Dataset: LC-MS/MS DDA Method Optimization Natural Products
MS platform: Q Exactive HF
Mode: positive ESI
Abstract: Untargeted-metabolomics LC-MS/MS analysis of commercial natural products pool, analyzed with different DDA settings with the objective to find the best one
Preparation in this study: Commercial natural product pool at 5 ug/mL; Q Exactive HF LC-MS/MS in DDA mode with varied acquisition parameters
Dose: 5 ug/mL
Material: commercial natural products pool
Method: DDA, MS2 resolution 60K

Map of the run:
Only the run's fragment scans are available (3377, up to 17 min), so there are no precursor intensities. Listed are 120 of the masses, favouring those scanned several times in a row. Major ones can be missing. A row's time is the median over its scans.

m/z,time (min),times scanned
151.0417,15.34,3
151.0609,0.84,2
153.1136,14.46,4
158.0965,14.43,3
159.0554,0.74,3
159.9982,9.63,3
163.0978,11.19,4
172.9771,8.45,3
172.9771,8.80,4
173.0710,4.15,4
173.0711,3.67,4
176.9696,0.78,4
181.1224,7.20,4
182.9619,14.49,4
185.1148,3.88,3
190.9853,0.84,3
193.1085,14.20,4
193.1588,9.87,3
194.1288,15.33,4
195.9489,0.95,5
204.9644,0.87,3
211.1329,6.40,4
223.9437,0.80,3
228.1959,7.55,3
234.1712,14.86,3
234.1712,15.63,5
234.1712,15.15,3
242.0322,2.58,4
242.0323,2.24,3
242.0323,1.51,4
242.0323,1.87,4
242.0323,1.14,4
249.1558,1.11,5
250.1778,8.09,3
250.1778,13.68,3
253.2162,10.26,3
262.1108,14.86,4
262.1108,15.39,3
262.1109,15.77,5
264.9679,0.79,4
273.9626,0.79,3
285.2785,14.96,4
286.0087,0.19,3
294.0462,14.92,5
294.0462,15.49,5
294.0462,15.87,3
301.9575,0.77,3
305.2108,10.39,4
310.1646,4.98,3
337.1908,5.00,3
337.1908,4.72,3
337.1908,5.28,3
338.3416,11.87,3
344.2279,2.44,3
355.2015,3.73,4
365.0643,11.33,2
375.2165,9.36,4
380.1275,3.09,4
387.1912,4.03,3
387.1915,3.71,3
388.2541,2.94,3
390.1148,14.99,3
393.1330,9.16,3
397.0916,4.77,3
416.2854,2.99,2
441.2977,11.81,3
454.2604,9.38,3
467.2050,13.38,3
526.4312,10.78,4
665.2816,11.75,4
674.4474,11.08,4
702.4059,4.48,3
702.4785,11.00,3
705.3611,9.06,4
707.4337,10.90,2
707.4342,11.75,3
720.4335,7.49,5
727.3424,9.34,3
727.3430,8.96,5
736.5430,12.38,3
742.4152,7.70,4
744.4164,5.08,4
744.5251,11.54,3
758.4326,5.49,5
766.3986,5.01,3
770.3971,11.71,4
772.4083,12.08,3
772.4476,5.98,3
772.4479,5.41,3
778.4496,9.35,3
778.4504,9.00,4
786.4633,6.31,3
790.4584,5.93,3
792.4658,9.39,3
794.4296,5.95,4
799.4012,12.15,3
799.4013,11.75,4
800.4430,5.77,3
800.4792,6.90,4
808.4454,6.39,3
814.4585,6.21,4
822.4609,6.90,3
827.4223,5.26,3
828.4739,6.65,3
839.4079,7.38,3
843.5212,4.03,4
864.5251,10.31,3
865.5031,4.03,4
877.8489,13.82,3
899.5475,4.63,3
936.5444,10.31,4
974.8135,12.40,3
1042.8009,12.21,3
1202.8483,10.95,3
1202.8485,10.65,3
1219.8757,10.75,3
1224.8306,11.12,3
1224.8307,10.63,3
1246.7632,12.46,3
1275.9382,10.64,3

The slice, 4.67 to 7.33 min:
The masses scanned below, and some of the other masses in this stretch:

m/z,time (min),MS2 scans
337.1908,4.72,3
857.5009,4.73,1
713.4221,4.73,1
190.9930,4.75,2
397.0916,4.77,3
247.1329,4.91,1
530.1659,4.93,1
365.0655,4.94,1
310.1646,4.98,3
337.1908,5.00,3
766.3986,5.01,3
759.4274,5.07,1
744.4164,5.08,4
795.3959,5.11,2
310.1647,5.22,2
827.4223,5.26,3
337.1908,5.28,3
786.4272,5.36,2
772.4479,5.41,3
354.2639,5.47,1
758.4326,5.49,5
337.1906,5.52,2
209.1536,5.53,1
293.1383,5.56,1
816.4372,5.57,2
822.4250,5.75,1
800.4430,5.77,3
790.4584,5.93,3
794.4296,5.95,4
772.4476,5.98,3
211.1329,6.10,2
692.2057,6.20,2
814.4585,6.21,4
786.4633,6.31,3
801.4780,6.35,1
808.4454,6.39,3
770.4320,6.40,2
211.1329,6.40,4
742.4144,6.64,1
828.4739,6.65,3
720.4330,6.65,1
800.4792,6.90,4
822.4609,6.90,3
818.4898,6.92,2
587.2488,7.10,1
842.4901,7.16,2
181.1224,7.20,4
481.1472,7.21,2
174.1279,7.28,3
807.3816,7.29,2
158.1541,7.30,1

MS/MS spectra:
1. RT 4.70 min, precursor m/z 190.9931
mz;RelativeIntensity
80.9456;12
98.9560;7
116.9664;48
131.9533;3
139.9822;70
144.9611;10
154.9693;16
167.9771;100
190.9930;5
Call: Likely inorganic or metal-containing ion. Estimated probability 0.80.

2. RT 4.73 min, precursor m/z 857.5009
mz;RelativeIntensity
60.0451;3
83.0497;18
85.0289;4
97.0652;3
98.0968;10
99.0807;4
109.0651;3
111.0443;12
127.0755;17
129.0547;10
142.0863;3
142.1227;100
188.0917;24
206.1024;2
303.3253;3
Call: Ion formula probably C43H73N2O15+. Estimated probability 0.74. Class: Organooxygen compounds.
Fragment ions:
  188.0917 = C8H14NO4+
  142.1227 = C8H16NO+
  129.0547 = C6H9O3+
  127.0755 = C7H11O2+
  111.0443 = C6H7O2+
  98.0968 = C6H12N+
  85.0289 = C4H5O2+
  83.0497 = C5H7O+

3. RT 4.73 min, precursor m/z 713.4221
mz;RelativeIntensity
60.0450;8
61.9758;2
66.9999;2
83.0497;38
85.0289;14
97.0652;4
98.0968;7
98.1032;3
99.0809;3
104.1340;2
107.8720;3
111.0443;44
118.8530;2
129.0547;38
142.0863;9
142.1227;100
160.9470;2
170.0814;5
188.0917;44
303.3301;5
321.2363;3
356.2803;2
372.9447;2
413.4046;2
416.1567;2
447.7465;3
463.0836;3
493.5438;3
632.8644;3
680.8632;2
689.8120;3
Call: Ion formula probably C36H61N2O12+. Estimated probability 0.77.
Fragment ions:
  188.0917 = C8H14NO4+
  170.0814 = C8H12NO3+
  142.1227 = C8H16NO+
  142.0863 = C7H12NO2+
  129.0547 = C6H9O3+
  111.0443 = C6H7O2+
  98.0968 = C6H12N+
  85.0289 = C4H5O2+
  83.0497 = C5H7O+
  60.0450 = C2H6NO+

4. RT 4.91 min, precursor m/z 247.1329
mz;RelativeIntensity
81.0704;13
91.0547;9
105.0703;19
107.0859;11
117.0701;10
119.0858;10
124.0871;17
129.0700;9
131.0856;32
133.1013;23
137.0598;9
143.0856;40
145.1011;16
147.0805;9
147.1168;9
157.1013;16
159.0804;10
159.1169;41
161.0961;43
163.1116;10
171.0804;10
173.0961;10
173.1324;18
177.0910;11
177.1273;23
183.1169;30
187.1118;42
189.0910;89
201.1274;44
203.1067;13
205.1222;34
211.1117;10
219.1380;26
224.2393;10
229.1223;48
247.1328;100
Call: Composition C15H19O3+; not identified further. Estimated probability 1.00.
Fragment ions:
  247.1328 = precursor
  229.1223 = C15H17O2+ (loss of H2O)
  219.1380 = C14H19O2+ (loss of CO)
  211.1117 = C15H15O+ (loss of 2 H2O)
  205.1222 = C13H17O2+ (loss of C2H2O)
  203.1067 = C13H15O2+ (loss of C2H4O)
  201.1274 = C14H17O+ (loss of CH2O2)
  189.0910 = C12H13O2+ (loss of C3H6O)
  187.1118 = C13H15O+ (loss of C2H4O2)
  183.1169 = C14H15+ (loss of CH2O2 + H2O)
  177.1273 = C12H17O+ (loss of C3H2O2)
  177.0910 = C11H13O2+ (loss of C4H6O)
  173.1324 = C13H17+ (loss of C2H2O3)
  173.0961 = C12H13O+ (loss of C3H6O2)
  171.0804 = C12H11O+ (loss of C3H8O2)
  163.1116 = C11H15O+ (loss of C4H4O2)
  161.0961 = C11H13O+ (loss of C4H6O2)
  159.1169 = C12H15+ (loss of C3H4O3)
  159.0804 = C11H11O+ (loss of C4H8O2)
  157.1013 = C12H13+ (loss of C3H6O3)
  147.1168 = C11H15+ (loss of C4H4O3)
  147.0805 = C10H11O+ (loss of C5H8O2)
  145.1011 = C11H13+ (loss of C4H6O3)
  143.0856 = C11H11+ (loss of C4H8O3)
  137.0598 = C8H9O2+ (loss of C7H10O)
  133.1013 = C10H13+ (loss of C5H6O3)
  131.0856 = C10H11+ (loss of C5H8O3)
  129.0700 = C10H9+ (loss of C5H10O3)
  119.0858 = C9H11+ (loss of C6H8O3)
  117.0701 = C9H9+ (loss of C6H10O3)
  107.0859 = C8H11+ (loss of C7H8O3)
  105.0703 = C8H9+ (loss of C7H10O3)
  91.0547 = C7H7+ (loss of C8H12O3)
  81.0704 = C6H9+ (loss of C9H10O3)

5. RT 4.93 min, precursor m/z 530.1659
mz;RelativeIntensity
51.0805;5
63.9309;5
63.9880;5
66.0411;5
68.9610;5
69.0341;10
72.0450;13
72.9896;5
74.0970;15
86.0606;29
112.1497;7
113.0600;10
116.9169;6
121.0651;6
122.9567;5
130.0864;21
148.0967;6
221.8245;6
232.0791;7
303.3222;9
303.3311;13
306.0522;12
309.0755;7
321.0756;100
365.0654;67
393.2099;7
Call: C26H28NO11+; most likely C26H27NO11 as [M+H]+. No structure assigned. Estimated probability 0.89.
Chance of each structure for C26H27NO11 [M+H]+:
  COc1cccc2c1C(=O)c1c(O)c3c(c(O)c1C2=O)CC(O)(C(=O)O)CC3OC1CC(N)C(O)C(C)O1 (46%)
  CC1OC(OC2CC(C)(O)C(C(=O)O)c3c(O)c4c(c(O)c32)C(=O)c2c(O)cccc2C4=O)CC(N)C1O (5%)
  CC1OC(OC2CC(O)(C(=O)CO)Cc3c(O)c4c(c(O)c32)C(=O)c2c(O)cccc2C4=O)CC(N)C1O (4%)
  other (45%)
Fragment ions:
  365.0654 = C20H13O7+ (loss of C6H15NO4)
  321.0756 = C19H13O5+
  309.0755 = C18H13O5+
  306.0522 = C18H10O5+•
  148.0967 = C6H14NO3+
  130.0864 = C6H12NO2+
  121.0651 = C8H9O+
  113.0600 = C6H9O2+
  86.0606 = C4H8NO+
  74.0970 = C4H12N+
  72.0450 = C3H6NO+
  69.0341 = C4H5O+

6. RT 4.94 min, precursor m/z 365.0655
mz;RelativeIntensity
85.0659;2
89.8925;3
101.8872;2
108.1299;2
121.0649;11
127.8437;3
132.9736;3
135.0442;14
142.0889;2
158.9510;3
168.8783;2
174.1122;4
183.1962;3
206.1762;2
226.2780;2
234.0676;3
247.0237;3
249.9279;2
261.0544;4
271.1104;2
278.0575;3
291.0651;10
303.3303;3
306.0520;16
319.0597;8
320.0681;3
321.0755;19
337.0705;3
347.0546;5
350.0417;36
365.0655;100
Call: Composition C20H13O7+; not identified further. Estimated probability 1.00.
Fragment ions:
  365.0655 = precursor
  350.0417 = C19H10O7+•
  347.0546 = C20H11O6+ (loss of H2O)
  337.0705 = C19H13O6+ (loss of CO)
  321.0755 = C19H13O5+ (loss of CO2)
  319.0597 = C19H11O5+ (loss of CH2O2)
  306.0520 = C18H10O5+•
  291.0651 = C18H11O4+ (loss of C2H2O3)
  261.0544 = C17H9O3+ (loss of C3H4O4)
  247.0237 = C12H7O6+ (loss of C8H6O)
  135.0442 = C8H7O2+

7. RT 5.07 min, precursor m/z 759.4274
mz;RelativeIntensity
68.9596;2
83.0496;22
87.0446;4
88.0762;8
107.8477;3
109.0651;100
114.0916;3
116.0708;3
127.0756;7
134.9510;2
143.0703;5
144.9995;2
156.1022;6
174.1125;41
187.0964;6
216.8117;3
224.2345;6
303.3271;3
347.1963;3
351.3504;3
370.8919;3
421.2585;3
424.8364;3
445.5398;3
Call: Composition C37H63N2O14+; not identified further. Estimated probability 0.90. Class: Organooxygen compounds.
Fragment ions:
  187.0964 = C9H15O4+
  174.1125 = C8H16NO3+
  156.1022 = C8H14NO2+
  143.0703 = C7H11O3+
  127.0756 = C7H11O2+
  109.0651 = C7H9O+
  88.0762 = C4H10NO+
  83.0496 = C5H7O+

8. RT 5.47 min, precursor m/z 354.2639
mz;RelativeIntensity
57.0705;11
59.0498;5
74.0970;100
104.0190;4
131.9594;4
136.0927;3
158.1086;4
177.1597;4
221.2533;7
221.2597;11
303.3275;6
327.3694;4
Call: Composition C20H36NO4+; not identified further. A better scan would help confirm this. Estimated probability 0.92.
Fragment ions:
  59.0498 = C3H7O+
  57.0705 = C4H9+

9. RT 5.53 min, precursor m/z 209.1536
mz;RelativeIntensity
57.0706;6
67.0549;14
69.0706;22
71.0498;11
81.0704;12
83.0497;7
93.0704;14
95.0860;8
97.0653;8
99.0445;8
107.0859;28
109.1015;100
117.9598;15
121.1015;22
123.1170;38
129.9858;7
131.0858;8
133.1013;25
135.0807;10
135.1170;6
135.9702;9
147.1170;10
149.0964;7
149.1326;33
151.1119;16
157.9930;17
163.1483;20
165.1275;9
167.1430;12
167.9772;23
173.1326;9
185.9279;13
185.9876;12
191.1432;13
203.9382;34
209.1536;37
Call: Composition C13H21O2+; not identified further. Estimated probability 1.00.
Fragment ions:
  209.1536 = precursor
  191.1432 = C13H19O+ (loss of H2O)
  173.1326 = C13H17+ (loss of 2 H2O)
  167.1430 = C11H19O+ (loss of C2H2O)
  165.1275 = C11H17O+ (loss of C2H4O)
  163.1483 = C12H19+ (loss of CH2O2)
  151.1119 = C10H15O+ (loss of C3H6O)
  149.1326 = C11H17+ (loss of C2H4O2)
  149.0964 = C10H13O+ (loss of C3H8O)
  147.1170 = C11H15+ (loss of C2H6O2)
  135.1170 = C10H15+ (loss of C3H6O2)
  135.0807 = C9H11O+ (loss of C4H10O)
  133.1013 = C10H13+ (loss of C3H8O2)
  131.0858 = C10H11+
  123.1170 = C9H15+ (loss of C4H6O2)
  121.1015 = C9H13+ (loss of C4H8O2)
  109.1015 = C8H13+ (loss of C5H8O2)
  107.0859 = C8H11+ (loss of C5H10O2)
  99.0445 = C5H7O2+ (loss of C8H14)
  97.0653 = C6H9O+ (loss of C7H12O)
  95.0860 = C7H11+ (loss of C6H10O2)
  93.0704 = C7H9+ (loss of C6H12O2)
  83.0497 = C5H7O+ (loss of C8H14O)
  81.0704 = C6H9+ (loss of C7H12O2)
  71.0498 = C4H7O+ (loss of C9H14O)
  69.0706 = C5H9+ (loss of C8H12O2)
  67.0549 = C5H7+ (loss of C8H14O2)
  57.0706 = C4H9+ (loss of C9H12O2)

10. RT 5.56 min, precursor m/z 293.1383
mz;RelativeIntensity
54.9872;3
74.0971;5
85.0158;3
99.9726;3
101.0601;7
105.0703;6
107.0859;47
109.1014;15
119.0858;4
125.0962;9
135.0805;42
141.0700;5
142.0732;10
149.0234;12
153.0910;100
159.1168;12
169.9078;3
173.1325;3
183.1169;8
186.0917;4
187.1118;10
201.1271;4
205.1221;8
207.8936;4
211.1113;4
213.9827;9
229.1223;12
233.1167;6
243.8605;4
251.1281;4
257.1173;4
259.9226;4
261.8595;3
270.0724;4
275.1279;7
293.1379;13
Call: C16H21O5+; most likely C16H20O5 as [M+H]+. No structure assigned. Estimated probability 0.88.
Fragment ions:
  293.1379 = precursor
  275.1279 = C16H19O4+ (loss of H2O)
  233.1167 = C14H17O3+ (loss of C2H4O2)
  229.1223 = C15H17O2+ (loss of CH2O2 + H2O)
  205.1221 = C13H17O2+ (loss of C3H4O3)
  201.1271 = C14H17O+ (loss of C2H4O4)
  187.1118 = C13H15O+ (loss of C3H6O4)
  183.1169 = C14H15+ (loss of C2H6O5)
  159.1168 = C12H15+ (loss of C4H6O5)
  153.0910 = C9H13O2+ (loss of C7H8O3)
  149.0234 = C8H5O3+ (loss of C8H16O2)
  141.0700 = C11H9+ (loss of C5H12O5)
  135.0805 = C9H11O+ (loss of C7H10O4)
  125.0962 = C8H13O+ (loss of C8H8O4)
  109.1014 = C8H13+ (loss of C8H8O5)
  107.0859 = C8H11+ (loss of C8H10O5)
  105.0703 = C8H9+ (loss of C8H12O5)
  101.0601 = C5H9O2+ (loss of C11H12O3)

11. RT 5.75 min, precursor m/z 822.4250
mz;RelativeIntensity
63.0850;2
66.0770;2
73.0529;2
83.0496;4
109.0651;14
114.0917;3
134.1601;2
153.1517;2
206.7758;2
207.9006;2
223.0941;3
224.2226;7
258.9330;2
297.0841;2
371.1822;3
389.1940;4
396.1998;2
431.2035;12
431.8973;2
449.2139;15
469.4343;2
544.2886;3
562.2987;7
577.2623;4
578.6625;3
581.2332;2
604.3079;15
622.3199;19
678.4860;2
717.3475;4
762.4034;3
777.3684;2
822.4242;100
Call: C40H65NNaO15+; most likely C40H65NO15 as [M+Na]+. No structure assigned. Estimated probability 0.96. Class: Carboxylic acids and derivatives.
Chance of each structure for C40H65NO15 [M+Na]+:
  Leucomycin A6, CCC(=O)OC1C(C)OC(OC2C(C)OC(OC3C(CC=O)CC(C)C(O)C=CC=CCC(C)OC(=O)CC(OC(C)=O)C3OC)C(O)C2N(C)C)CC1(C)O (44%)
  CCC(=O)OC1(C)CC(OC2C(C)OC(OC3C(CC=O)CC(C)C(O)C=CC=CCC(C)OC(=O)CC(OC(C)=O)C3OC)C(O)C2N(C)C)OC(C)C1O (3%)
  other (53%)
Fragment ions:
  822.4242 = precursor
  777.3684 = C38H58NaO15+ (loss of C2H7N)
  762.4034 = C38H61NNaO13+ (loss of C2H4O2)
  622.3199 = C30H49NNaO11+
  581.2332 = C24H39NO15+•
  577.2623 = C28H42NaO11+
  562.2987 = C28H45NNaO9+
  544.2886 = C28H43NNaO8+
  431.2035 = C22H32NaO7+
  396.1998 = C18H31NNaO7+
  389.1940 = C20H30NaO6+
  297.0841 = C13H15NO7+•
  223.0941 = C10H16NaO4+
  114.0917 = C6H12NO+
  109.0651 = C7H9O+
  83.0496 = C5H7O+

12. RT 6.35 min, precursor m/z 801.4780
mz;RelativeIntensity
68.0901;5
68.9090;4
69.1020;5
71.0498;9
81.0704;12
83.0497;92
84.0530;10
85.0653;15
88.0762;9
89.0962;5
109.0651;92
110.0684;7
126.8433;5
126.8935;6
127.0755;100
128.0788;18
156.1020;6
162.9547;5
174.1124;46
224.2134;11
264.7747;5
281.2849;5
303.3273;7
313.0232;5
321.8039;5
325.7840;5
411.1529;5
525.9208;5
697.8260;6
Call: Small ions: 174.1124 C8H16NO3+, 156.1020 C8H14NO2+, 127.0755 C7H11O2+, 109.0651 C7H9O+, 88.0762 C4H10NO+, 85.0653 C5H9O+, 83.0497 C5H7O+, 81.0704 C6H9+.

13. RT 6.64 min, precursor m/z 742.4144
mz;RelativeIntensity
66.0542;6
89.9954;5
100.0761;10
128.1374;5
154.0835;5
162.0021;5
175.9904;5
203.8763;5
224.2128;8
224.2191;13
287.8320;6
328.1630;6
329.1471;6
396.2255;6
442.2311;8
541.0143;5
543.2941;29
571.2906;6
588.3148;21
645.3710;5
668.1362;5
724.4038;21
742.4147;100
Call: [M+Na]+ of C40H57N5O7; a weak lead is Carfilzomib, CC(C)CC(NC(=O)C(CCc1ccccc1)NC(=O)CN1CCOCC1)C(=O)NC(Cc1ccccc1)C(=O)NC(CC(C)C)C(=O)C1(C)CO1 or something close to it. Estimated probability 0.55.
Fragment ions:
  742.4147 = precursor
  724.4038 = C40H55N5NaO6+ (loss of H2O)
  588.3148 = C31H43N5NaO5+ (loss of C9H14O2)
  543.2941 = C30H40N4NaO4+ (loss of C10H17NO3)
  329.1471 = C16H22N2NaO4+
  224.2128 = C13H26N3+
  154.0835 = C6H13NNaO2+
  100.0761 = C5H10NO+
  89.9954 = C3HNNaO+

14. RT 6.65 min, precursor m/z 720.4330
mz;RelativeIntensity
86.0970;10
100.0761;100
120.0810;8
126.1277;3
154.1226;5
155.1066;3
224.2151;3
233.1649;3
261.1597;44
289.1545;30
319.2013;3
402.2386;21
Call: Appears at about the same time as scan 13, and together they fit one molecule, C40H57N5O7, as [M+Na]+ there and [M+H]+ here. Likely Carfilzomib, CC(C)CC(NC(=O)C(CCc1ccccc1)NC(=O)CN1CCOCC1)C(=O)NC(Cc1ccccc1)C(=O)NC(CC(C)C)C(=O)C1(C)CO1 or a close isomer (C40H57N5O7, [M+H]+). Estimated probability 0.80. Class: Polypeptides.
Fragment ions:
  402.2386 = C22H32N3O4+
  289.1545 = C16H21N2O3+
  261.1597 = C15H21N2O2+
  154.1226 = C9H16NO+
  120.0810 = C8H10N+
  100.0761 = C5H10NO+
  86.0970 = C5H12N+

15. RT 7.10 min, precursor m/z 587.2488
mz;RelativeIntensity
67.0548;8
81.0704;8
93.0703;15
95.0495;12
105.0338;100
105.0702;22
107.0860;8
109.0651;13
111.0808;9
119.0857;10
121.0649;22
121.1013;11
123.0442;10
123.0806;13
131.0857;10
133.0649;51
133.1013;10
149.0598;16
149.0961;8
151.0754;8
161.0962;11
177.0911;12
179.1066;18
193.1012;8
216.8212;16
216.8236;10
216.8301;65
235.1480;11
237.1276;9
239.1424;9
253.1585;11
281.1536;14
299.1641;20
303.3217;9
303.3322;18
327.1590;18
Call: Tentatively Baccatin III, CC(=O)OC1=C2C(C)C(O)CC(O)(C(OC(=O)c3ccccc3)C3C4(OC(C)=O)COC4CC(O)C3(C)C1=O)C2(C)C (C31H38O11, [M+H]+). Estimated probability 0.55. Class: Prenol lipids.
Chance of each structure for C31H38O11 [M+H]+:
  Baccatin III, CC(=O)OC1=C2C(C)C(O)CC(O)(C(OC(=O)c3ccccc3)C3C4(OC(C)=O)COC4CC(O)C3(C)C1=O)C2(C)C (55%)
  CC(=O)OC1C(=O)C2(C)C(O)CC3OCC3(OC(=O)c3ccccc3)C2C(OC(C)=O)C2(O)CC(O)C(C)=C1C2(C)C (5%)
  CC(=O)OC1C(=O)C2(C)C(O)CC3OCC3(OC(C)=O)C2C(OC(=O)c2ccccc2)C2C(O)C(O)C(C)=C1C2(C)C (4%)
  CC(=O)OC1CC2(O)C(OC(=O)c3ccccc3)C3C(O)(CO)C=CC(=O)C3(C)C(O)C(OC(C)=O)C(=C1C)C2(C)C (4%)
  other (32%)
Fragment ions:
  327.1590 = C20H23O4+
  299.1641 = C19H23O3+
  281.1536 = C19H21O2+
  253.1585 = C18H21O+
  239.1424 = C17H19O+
  237.1276 = C17H17O+
  235.1480 = C18H19+
  193.1012 = C15H13+
  179.1066 = C11H15O2+
  177.0911 = C11H13O2+
  161.0962 = C11H13O+
  151.0754 = C9H11O2+
  149.0961 = C10H13O+
  149.0598 = C9H9O2+
  133.1013 = C10H13+
  133.0649 = C9H9O+
  131.0857 = C10H11+
  123.0806 = C8H11O+
  123.0442 = C7H7O2+
  121.1013 = C9H13+
  121.0649 = C8H9O+
  119.0857 = C9H11+
  111.0808 = C7H11O+
  109.0651 = C7H9O+
  107.0860 = C8H11+
  105.0702 = C8H9+
  105.0338 = C7H5O+
  95.0495 = C6H7O+
  93.0703 = C7H9+
  81.0704 = C6H9+
  67.0548 = C5H7+

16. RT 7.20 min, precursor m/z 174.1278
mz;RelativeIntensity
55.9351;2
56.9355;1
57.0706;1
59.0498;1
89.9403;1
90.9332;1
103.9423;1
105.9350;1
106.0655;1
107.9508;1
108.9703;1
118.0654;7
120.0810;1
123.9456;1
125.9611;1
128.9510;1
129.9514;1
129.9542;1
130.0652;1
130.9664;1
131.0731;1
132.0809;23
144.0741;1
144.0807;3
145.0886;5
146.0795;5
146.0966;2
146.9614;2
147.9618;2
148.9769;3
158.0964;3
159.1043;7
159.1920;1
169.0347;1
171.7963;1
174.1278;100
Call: [M+H]+ of C12H15N, probably 2,2,4-Trimethyl-1,2-dihydroquinoline, CC1=CC(C)(C)Nc2ccccc21. Estimated probability 0.88. Class: Quinolines and derivatives.
Chance of each structure for C12H15N [M+H]+:
  2,2,4-Trimethyl-1,2-dihydroquinoline, CC1=CC(C)(C)Nc2ccccc21 (88%)
  other (12%)
Fragment ions:
  174.1278 = precursor
  159.1043 = C11H13N+•
  158.0964 = C11H12N+ (loss of CH4)
  146.0966 = C10H12N+ (loss of C2H4)
  145.0886 = C10H11N+•
  144.0807 = C10H10N+ (loss of C2H6)
  132.0809 = C9H10N+ (loss of C3H6)
  118.0654 = C8H8N+ (loss of C4H8)
  106.0655 = C7H8N+ (loss of C5H8)
  57.0706 = C4H9+ (loss of C8H7N)

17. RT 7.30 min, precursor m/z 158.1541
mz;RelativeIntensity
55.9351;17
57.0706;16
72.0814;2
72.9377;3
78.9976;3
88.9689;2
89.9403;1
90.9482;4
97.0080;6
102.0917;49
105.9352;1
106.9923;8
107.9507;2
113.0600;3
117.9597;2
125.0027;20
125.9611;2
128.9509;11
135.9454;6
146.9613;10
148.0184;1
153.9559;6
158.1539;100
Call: C9H20NO+; most likely C9H19NO as [M+H]+. No structure assigned.

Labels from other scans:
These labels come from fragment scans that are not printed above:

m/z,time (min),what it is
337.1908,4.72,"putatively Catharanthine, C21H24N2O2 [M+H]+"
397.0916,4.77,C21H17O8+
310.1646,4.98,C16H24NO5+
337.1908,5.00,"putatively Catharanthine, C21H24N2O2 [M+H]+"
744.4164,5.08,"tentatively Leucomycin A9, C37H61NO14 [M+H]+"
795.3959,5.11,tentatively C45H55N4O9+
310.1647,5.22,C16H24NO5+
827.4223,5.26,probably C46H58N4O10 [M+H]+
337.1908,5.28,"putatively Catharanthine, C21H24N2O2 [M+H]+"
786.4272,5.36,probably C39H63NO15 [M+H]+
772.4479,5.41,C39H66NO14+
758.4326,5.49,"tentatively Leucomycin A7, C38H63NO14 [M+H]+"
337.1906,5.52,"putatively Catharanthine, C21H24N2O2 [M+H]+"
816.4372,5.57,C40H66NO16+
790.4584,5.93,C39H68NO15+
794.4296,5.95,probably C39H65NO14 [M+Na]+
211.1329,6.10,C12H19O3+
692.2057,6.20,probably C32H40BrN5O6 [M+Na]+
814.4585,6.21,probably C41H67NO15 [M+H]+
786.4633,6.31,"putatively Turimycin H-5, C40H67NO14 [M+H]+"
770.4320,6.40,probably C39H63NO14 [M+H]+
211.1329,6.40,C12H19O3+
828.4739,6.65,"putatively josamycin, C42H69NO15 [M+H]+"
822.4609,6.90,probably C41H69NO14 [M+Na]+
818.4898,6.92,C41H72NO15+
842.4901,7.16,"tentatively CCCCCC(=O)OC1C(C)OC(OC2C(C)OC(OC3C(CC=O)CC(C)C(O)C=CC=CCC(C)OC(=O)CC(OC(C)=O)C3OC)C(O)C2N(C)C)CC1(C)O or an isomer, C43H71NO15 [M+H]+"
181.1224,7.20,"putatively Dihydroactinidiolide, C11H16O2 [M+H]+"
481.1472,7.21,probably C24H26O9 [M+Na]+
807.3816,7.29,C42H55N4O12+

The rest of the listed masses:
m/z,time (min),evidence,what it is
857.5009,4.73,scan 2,tentatively C43H73N2O15+
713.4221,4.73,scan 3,tentatively C36H61N2O12+
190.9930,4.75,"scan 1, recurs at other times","probably an inorganic or metal-containing ion (perhaps background, or a peak's tail)"
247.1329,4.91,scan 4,C15H19O3+
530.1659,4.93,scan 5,probably C26H27NO11 [M+H]+
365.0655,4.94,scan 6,C20H13O7+
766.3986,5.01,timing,probably [M+Na]+ of the molecule that gives 744.4164 (tentatively Leucomycin A9)
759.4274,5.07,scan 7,C37H63N2O14+
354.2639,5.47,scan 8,probably C20H36NO4+
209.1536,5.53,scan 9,C13H21O2+
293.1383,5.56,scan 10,probably C16H20O5 [M+H]+
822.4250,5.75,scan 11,probably C40H65NO15 [M+Na]+
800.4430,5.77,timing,probably [M+H]+ of the molecule that gives 822.4250 (C40H65NO15)
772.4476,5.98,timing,probably [M+H]+ of the molecule that gives 794.4296 (C39H65NO14)
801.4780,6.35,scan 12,not assigned
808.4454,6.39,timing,probably [M+Na]+ of the molecule that gives 786.4633 (putatively Turimycin H-5)
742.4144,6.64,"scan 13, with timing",probably [M+Na]+ of the molecule that gives 720.4330 (likely Carfilzomib or an isomer)
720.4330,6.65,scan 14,"likely Carfilzomib or an isomer, C40H57N5O7 [M+H]+"
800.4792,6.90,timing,probably [M+H]+ of the molecule that gives 822.4609 (C41H69NO14)
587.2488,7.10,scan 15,"tentatively Baccatin III, C31H38O11 [M+H]+"
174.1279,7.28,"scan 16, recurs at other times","likely 2,2,4-Trimethyl-1,2-dihydroquinoline, C12H15N [M+H]+, usually a lab contaminant (perhaps background, or a peak's tail)"
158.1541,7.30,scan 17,probably C9H19NO [M+H]+

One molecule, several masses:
- At 5.08 min, 2 masses probably come from one molecule, tentatively Leucomycin A9 (C37H61NO14): 744.4164 [M+H]+ and 766.3986 [M+Na]+.
- At 5.75 min, 2 masses probably come from one molecule, C40H65NO15: 822.4250 [M+Na]+ and 800.4430 [M+H]+.
- At 5.95 min, 2 masses probably come from one molecule, C39H65NO14: 794.4296 [M+Na]+ and 772.4476 [M+H]+.
- At 6.31 min, 2 masses probably come from one molecule, putatively Turimycin H-5 (C40H67NO14): 786.4633 [M+H]+ and 808.4454 [M+Na]+.
- At 6.65 min, 2 masses probably come from one molecule, likely Carfilzomib or an isomer (C40H57N5O7): 720.4330 [M+H]+ and 742.4144 [M+Na]+.
- At 6.90 min, 2 masses probably come from one molecule, C41H69NO14: 822.4609 [M+Na]+ and 800.4792 [M+H]+.